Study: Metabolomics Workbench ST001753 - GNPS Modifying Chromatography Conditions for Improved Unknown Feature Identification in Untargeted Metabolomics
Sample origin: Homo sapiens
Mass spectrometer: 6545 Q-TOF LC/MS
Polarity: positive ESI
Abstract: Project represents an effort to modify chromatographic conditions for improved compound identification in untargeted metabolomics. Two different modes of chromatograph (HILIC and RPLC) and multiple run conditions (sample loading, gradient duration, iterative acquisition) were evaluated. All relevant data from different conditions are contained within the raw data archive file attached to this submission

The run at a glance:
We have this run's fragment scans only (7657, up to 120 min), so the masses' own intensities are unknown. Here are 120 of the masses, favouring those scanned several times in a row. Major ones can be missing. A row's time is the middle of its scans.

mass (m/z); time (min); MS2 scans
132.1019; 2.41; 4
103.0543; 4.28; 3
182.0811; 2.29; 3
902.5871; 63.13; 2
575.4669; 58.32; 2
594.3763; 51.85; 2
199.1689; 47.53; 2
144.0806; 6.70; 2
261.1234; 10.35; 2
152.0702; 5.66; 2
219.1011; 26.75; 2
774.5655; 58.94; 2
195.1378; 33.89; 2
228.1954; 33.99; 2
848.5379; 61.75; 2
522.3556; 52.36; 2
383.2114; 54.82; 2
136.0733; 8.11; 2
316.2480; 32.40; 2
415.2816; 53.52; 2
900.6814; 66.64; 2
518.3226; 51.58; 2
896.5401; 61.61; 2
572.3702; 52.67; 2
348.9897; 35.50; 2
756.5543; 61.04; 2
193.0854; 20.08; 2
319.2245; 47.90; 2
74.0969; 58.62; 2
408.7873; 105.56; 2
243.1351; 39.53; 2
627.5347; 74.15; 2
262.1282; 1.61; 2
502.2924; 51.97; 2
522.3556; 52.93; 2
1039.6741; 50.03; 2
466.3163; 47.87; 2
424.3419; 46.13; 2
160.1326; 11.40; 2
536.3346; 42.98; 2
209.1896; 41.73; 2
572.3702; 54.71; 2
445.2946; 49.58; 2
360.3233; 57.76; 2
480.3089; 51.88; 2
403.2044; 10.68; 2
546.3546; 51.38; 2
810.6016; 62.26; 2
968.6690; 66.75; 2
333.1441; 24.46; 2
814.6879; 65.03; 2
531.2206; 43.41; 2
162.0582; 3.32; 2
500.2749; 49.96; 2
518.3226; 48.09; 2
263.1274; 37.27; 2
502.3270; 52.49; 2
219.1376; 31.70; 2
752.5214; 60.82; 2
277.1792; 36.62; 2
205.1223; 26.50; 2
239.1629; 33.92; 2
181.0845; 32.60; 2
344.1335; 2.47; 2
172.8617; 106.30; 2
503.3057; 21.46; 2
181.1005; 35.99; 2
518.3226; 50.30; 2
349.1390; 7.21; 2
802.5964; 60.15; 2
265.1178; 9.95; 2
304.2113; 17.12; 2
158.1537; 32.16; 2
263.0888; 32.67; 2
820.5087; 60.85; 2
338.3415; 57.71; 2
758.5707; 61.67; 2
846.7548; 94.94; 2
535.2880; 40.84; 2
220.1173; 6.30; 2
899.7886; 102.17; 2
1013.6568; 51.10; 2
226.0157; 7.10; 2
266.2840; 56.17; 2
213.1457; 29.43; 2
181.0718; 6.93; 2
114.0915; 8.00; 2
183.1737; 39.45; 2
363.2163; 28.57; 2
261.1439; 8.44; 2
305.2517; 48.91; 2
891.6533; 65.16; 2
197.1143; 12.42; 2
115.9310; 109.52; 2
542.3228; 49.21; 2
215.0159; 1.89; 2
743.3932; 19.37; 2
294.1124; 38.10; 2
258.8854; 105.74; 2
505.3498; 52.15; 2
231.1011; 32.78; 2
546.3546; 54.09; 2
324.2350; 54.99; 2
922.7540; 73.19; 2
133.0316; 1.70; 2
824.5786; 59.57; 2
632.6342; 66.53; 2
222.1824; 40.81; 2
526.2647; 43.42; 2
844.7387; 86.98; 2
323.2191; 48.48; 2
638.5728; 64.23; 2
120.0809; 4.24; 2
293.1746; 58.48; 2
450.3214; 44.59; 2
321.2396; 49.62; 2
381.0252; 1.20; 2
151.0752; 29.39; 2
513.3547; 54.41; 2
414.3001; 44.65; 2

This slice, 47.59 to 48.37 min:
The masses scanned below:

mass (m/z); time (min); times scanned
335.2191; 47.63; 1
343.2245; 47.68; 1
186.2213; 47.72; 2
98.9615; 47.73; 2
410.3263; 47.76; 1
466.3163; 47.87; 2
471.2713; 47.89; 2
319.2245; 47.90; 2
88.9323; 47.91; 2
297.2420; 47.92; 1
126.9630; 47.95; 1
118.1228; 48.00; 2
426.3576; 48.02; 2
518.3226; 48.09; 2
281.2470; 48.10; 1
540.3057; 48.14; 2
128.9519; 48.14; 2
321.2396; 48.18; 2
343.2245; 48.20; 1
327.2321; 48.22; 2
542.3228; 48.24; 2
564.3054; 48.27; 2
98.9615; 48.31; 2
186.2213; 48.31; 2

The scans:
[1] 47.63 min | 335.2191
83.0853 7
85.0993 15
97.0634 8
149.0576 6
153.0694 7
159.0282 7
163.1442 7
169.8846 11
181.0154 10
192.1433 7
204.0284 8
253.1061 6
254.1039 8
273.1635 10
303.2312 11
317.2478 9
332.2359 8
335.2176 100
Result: Low-mass fragments fit 83.0853 C6H11+. No formula scored well. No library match.

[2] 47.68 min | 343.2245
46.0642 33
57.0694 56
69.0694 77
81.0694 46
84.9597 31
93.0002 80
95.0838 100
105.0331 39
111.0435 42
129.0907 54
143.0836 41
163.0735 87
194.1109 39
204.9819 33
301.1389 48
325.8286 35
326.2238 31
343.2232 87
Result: Ion formula probably C20H32NaO3+.

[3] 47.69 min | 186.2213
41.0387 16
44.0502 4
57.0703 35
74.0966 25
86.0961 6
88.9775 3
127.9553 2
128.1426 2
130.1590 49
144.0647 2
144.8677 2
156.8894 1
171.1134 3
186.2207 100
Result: Composition C12H28N+; not identified further. (p = 1.00).
Peak formulas, by exact mass: 186.2207 precursor; 130.1590 C8H20N+ loss of C4H8; 128.1426 C8H18N+ loss of C4H10; 86.0961 C5H12N+; 74.0966 C4H12N+; 57.0703 C4H9+; 44.0502 C2H6N+; 41.0387 C3H5+

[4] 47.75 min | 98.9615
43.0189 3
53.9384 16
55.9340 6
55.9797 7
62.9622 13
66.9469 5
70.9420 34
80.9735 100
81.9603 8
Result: Reads as inorganic or metal-containing ion. (p = 0.80)

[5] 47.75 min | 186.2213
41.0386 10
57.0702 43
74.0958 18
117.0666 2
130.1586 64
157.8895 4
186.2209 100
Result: Composition C12H28N+; not identified further. (p = 1.00).
Peak formulas, by exact mass: 186.2209 precursor; 130.1586 C8H20N+ loss of C4H8; 74.0958 C4H12N+; 57.0702 C4H9+; 41.0386 C3H5+

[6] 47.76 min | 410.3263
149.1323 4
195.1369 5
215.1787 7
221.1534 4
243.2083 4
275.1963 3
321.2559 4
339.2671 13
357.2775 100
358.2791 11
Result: [M+NH4]+ of C24H40O4: ChenoDeoxyCholic acid, CC(CCC(=O)O)C1CCC2C3C(O)CC4CC(O)CCC4(C)C3CCC12C, or an isomer much like it. (p = 0.93).
Peak formulas, by exact mass: 357.2775 C24H37O2+ loss of 2 H2O + NH3; 339.2671 C24H35O+; 221.1534 C14H21O2+; 215.1787 C16H23+; 195.1369 C12H19O2+

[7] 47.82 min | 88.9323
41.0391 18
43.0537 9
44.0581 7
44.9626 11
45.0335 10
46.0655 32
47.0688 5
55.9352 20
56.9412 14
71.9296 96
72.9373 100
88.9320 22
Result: Reads as iron adduct ion (FeHO2+). (p = 0.97)

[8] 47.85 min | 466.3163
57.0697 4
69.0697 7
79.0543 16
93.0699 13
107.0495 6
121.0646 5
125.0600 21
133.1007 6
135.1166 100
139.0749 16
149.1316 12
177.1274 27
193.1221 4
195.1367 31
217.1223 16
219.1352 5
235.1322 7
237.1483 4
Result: Composition C26H44NO6+; not identified further. (p = 0.91).
Peak formulas, by exact mass: 237.1483 C14H21O3+; 235.1322 C14H19O3+; 217.1223 C14H17O2+; 195.1367 C12H19O2+; 177.1274 C12H17O+; 149.1316 C11H17+; 139.0749 C8H11O2+; 135.1166 C10H15+; 133.1007 C10H13+; 125.0600 C7H9O2+; 121.0646 C8H9O+; 107.0495 C7H7O+; 93.0699 C7H9+; 79.0543 C6H7+; 69.0697 C5H9+; 57.0697 C4H9+

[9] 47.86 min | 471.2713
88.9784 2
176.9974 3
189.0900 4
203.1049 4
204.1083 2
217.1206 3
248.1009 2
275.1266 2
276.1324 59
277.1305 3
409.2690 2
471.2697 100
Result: Ion formula probably C26H40NaO6+. (p = 0.66).
Peak formulas, by exact mass: 471.2697 precursor; 276.1324 C14H21NaO4+•; 275.1266 C16H19O4+; 203.1049 C11H16NaO2+; 189.0900 C12H13O2+

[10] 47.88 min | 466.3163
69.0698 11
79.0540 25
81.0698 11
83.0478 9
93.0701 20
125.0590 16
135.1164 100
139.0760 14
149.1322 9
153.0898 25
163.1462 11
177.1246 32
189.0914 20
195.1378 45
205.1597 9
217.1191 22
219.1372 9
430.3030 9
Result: Ion C26H44NO6+, likely [M+NH4]+ of C26H40O6; structure open. (p = 0.84).
Peak formulas, by exact mass: 219.1372 C14H19O2+; 195.1378 C12H19O2+; 189.0914 C12H13O2+; 153.0898 C9H13O2+; 149.1322 C11H17+; 139.0760 C8H11O2+; 135.1164 C10H15+; 125.0590 C7H9O2+; 93.0701 C7H9+; 81.0698 C6H9+; 79.0540 C6H7+; 69.0698 C5H9+

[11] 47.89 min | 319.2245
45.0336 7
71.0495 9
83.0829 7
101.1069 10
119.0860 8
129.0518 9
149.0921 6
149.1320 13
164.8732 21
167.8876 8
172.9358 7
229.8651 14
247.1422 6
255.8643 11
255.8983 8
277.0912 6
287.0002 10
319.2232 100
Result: Composition C18H32NaO3+; not identified further. Another ion of the same compound would help confirm this.

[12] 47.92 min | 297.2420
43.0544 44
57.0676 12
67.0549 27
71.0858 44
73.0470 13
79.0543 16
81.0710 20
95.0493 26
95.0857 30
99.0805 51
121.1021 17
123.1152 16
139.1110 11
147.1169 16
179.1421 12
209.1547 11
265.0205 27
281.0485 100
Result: Composition C18H33O3+; not identified further. (p = 1.00).
Peak formulas, by exact mass: 179.1421 C12H19O+; 147.1169 C11H15+; 139.1110 C9H15O+; 99.0805 C6H11O+; 95.0857 C7H11+; 95.0493 C6H7O+; 79.0543 C6H7+; 71.0858 C5H11+; 67.0549 C5H7+; 43.0544 C3H7+

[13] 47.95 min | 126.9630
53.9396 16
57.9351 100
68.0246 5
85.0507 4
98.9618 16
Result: Reads as inorganic or metal-containing ion. (p = 0.80)

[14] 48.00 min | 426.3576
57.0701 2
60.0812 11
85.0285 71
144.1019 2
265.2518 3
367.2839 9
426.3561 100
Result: Composition C25H48NO4+; not identified further. (p = 1.00).
Peak formulas, by exact mass: 426.3561 precursor; 367.2839 C22H39O4+ loss of C3H9N; 265.2518 C18H33O+; 85.0285 C4H5O2+; 60.0812 C3H10N+

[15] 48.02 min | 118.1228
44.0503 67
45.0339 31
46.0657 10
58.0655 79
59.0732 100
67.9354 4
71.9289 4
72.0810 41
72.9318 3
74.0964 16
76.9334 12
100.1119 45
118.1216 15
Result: [M+H]+ of C6H15NO, probably N,N-Diethylethanolamine, CCN(CC)CCO. (p = 0.80).
Ranked candidates for C6H15NO [M+H]+: N,N-Diethylethanolamine, CCN(CC)CCO (0.80); none of these (0.20)
Peak formulas, by exact mass: 118.1216 precursor; 100.1119 C6H14N+ loss of H2O; 74.0964 C4H12N+ loss of C2H4O; 72.0810 C4H10N+ loss of C2H6O; 58.0655 C3H8N+ loss of C3H8O; 46.0657 C2H8N+ loss of C4H8O; 45.0339 C2H5O+ loss of C4H11N; 44.0503 C2H6N+ loss of C4H10O

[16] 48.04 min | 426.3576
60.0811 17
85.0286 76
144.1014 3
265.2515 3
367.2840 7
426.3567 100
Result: Composition C25H48NO4+; not identified further. (p = 1.00). Likely class: Fatty Acyls.
Peak formulas, by exact mass: 426.3567 precursor; 367.2840 C22H39O4+ loss of C3H9N; 265.2515 C18H33O+; 144.1014 C7H14NO2+; 85.0286 C4H5O2+; 60.0811 C3H10N+

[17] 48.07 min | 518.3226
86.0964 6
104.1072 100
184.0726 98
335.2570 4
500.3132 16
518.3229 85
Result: lysophosphatidylcholine; LPC 18:3; C26H48NO7P; [M+H]+. Double-bond position and branching are not determined.
Peak formulas, by exact mass: 518.3229 precursor; 500.3132 C26H47NO6P+ loss of H2O; 184.0726 C5H15NO4P+; 104.1072 C5H14NO+; 86.0964 C5H12N+

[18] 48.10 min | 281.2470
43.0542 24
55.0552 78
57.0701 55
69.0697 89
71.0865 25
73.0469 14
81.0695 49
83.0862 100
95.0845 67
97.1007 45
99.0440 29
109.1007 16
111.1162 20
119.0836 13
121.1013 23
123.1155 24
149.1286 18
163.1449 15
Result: Composition C18H33O2+; not identified further. (p = 1.00). Likely class: Fatty Acyls.
Peak formulas, by exact mass: 121.1013 C9H13+; 111.1162 C8H15+; 109.1007 C8H13+; 99.0440 C5H7O2+; 97.1007 C7H13+; 95.0845 C7H11+; 83.0862 C6H11+; 81.0695 C6H9+; 69.0697 C5H9+; 57.0701 C4H9+; 43.0542 C3H7+

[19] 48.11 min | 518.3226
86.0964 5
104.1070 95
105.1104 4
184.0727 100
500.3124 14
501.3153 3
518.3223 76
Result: lysophosphatidylcholine; LPC 18:3; C26H48NO7P; [M+H]+. Double-bond position and branching are not determined.
Peak formulas, by exact mass: 518.3223 precursor; 500.3124 C26H47NO6P+ loss of H2O; 184.0727 C5H15NO4P+; 104.1070 C5H14NO+; 86.0964 C5H12N+

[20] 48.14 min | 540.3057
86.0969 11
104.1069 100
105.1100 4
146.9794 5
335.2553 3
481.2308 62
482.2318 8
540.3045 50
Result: Comes out with scan 17, and the two masses fit one molecule, C26H48NO7P, as [M+H]+ there and [M+Na]+ here. That would make the ion C26H48NNaO7P+.
Peak formulas, by exact mass: 540.3045 precursor; 481.2308 C23H39NaO7P+ loss of C3H9N; 104.1069 C5H14NO+; 86.0969 C5H12N+

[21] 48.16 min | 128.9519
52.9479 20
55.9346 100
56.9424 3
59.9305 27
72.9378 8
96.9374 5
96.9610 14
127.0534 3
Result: Reads as inorganic or metal-containing ion. (p = 0.80)

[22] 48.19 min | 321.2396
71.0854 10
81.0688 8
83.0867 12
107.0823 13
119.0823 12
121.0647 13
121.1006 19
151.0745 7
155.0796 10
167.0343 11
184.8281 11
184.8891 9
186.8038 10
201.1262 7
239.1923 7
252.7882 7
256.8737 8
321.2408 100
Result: Ion formula probably C18H34NaO3+.

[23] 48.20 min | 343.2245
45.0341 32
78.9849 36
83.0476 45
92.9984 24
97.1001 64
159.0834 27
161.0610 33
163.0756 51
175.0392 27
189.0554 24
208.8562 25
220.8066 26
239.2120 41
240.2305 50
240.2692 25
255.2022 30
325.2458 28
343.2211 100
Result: Low-mass fragments fit 97.1001 C7H13+, 45.0341 C2H5O+. No formula scored well. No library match.

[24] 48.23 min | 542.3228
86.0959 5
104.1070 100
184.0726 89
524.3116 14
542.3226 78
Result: Fragments are those of a lysophosphatidylcholine. Mass fits LPC 20:5, C28H48NO7P, as [M+H]+. The chain is known only by its carbons and double bonds.
Peak formulas, by exact mass: 542.3226 precursor; 524.3116 C28H47NO6P+ loss of H2O; 184.0726 C5H15NO4P+; 104.1070 C5H14NO+; 86.0959 C5H12N+

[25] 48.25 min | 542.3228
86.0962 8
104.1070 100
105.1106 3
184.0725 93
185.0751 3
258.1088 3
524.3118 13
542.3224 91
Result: lysophosphatidylcholine; LPC 20:5; C28H48NO7P; [M+H]+.
Peak formulas, by exact mass: 542.3224 precursor; 524.3118 C28H47NO6P+ loss of H2O; 184.0725 C5H15NO4P+; 104.1070 C5H14NO+; 86.0962 C5H12N+

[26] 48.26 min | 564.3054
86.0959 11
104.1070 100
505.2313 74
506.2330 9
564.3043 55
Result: Elutes with scan 24, and together they fit one molecule, C28H48NO7P, as [M+H]+ there and [M+Na]+ here. A weak lead: LPC 20:5, C28H48NO7P, [M+Na]+. (p = 0.50).
Peak formulas, by exact mass: 564.3043 precursor; 505.2313 C25H39NaO7P+ loss of C3H9N; 104.1070 C5H14NO+; 86.0959 C5H12N+

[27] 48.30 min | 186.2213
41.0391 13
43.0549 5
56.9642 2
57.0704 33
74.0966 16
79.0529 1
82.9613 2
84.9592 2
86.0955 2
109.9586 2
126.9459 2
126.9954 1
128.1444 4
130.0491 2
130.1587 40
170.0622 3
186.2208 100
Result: Composition C12H28N+; not identified further. (p = 1.00).
Peak formulas, by exact mass: 186.2208 precursor; 130.1587 C8H20N+ loss of C4H8; 74.0966 C4H12N+; 57.0704 C4H9+; 43.0549 C3H7+; 41.0391 C3H5+

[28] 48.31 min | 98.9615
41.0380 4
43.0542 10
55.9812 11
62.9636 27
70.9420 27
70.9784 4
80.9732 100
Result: Reads as inorganic or metal-containing ion. (p = 0.80)

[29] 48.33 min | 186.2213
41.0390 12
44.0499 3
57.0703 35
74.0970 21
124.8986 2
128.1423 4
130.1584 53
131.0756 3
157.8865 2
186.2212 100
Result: Composition C12H28N+; not identified further. (p = 1.00).
Peak formulas, by exact mass: 186.2212 precursor; 130.1584 C8H20N+ loss of C4H8; 128.1423 C8H18N+ loss of C4H10; 74.0970 C4H12N+; 57.0703 C4H9+; 44.0499 C2H6N+; 41.0390 C3H5+

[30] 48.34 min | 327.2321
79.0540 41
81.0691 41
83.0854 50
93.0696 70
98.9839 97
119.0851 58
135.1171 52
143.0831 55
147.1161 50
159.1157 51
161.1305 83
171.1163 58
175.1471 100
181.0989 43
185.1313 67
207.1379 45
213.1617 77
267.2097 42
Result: Neutral losses: C2H4O2 to 267.2097. Low-mass fragments fit 171.1163 C13H15+, 159.1157 C12H15+, 147.1161 C11H15+, 135.1171 C10H15+, 119.0851 C9H11+, 93.0696 C7H9+, 83.0854 C6H11+, 81.0691 C6H9+, 79.0540 C6H7+. No formula scored well. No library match.

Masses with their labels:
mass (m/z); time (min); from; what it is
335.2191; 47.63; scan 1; unknown
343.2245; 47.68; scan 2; tentatively C20H32NaO3+
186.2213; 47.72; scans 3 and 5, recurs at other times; C12H28N+ (perhaps background, or a peak's tail)
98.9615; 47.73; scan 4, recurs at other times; probably an inorganic or metal-containing ion (perhaps background, or a peak's tail)
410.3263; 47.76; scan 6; ChenoDeoxyCholic acid or an isomer, C24H40O4 [M+NH4]+
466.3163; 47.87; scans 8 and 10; probably C26H40O6 [M+NH4]+
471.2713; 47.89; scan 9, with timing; probably [M+Na]+ of the molecule that gives 466.3163 (C26H40O6)
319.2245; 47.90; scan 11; probably C18H32NaO3+
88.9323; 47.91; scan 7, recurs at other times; probably an iron adduct ion (perhaps background, or a peak's tail)
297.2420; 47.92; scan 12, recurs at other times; C18H33O3+ (perhaps background, or a peak's tail)
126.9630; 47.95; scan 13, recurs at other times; probably an inorganic or metal-containing ion (perhaps background, or a peak's tail)
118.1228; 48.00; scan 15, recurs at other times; likely N,N-Diethylethanolamine, C6H15NO [M+H]+, usually a lab contaminant (perhaps background, or a peak's tail)
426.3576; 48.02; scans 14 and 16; C25H48NO4+
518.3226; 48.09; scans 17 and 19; LPC 18:3, C26H48NO7P [M+H]+
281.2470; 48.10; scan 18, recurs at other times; C18H33O2+ (perhaps background, or a peak's tail)
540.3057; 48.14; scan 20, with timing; probably [M+Na]+ of the molecule that gives 518.3226 (LPC 18:3)
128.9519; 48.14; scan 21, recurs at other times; probably an inorganic or metal-containing ion (perhaps background, or a peak's tail)
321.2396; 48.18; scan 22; tentatively C18H34NaO3+
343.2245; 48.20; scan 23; unknown
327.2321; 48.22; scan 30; unknown
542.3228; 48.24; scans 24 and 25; LPC 20:5, C28H48NO7P [M+H]+
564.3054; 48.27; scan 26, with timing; probably [M+Na]+ of the molecule that gives 542.3228 (LPC 20:5)
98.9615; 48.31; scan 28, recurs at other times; probably an inorganic or metal-containing ion (perhaps background, or a peak's tail)
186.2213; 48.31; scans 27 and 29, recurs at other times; C12H28N+ (perhaps background, or a peak's tail)

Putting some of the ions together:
- At 47.87 min, 2 masses probably come from one molecule, C26H40O6: 466.3163 [M+NH4]+ and 471.2713 [M+Na]+.
- At 48.09 min, 2 masses probably come from one molecule, LPC 18:3 (C26H48NO7P): 518.3226 [M+H]+ and 540.3057 [M+Na]+.
- At 48.24 min, 2 masses probably come from one molecule, LPC 20:5 (C28H48NO7P): 542.3228 [M+H]+ and 564.3054 [M+Na]+.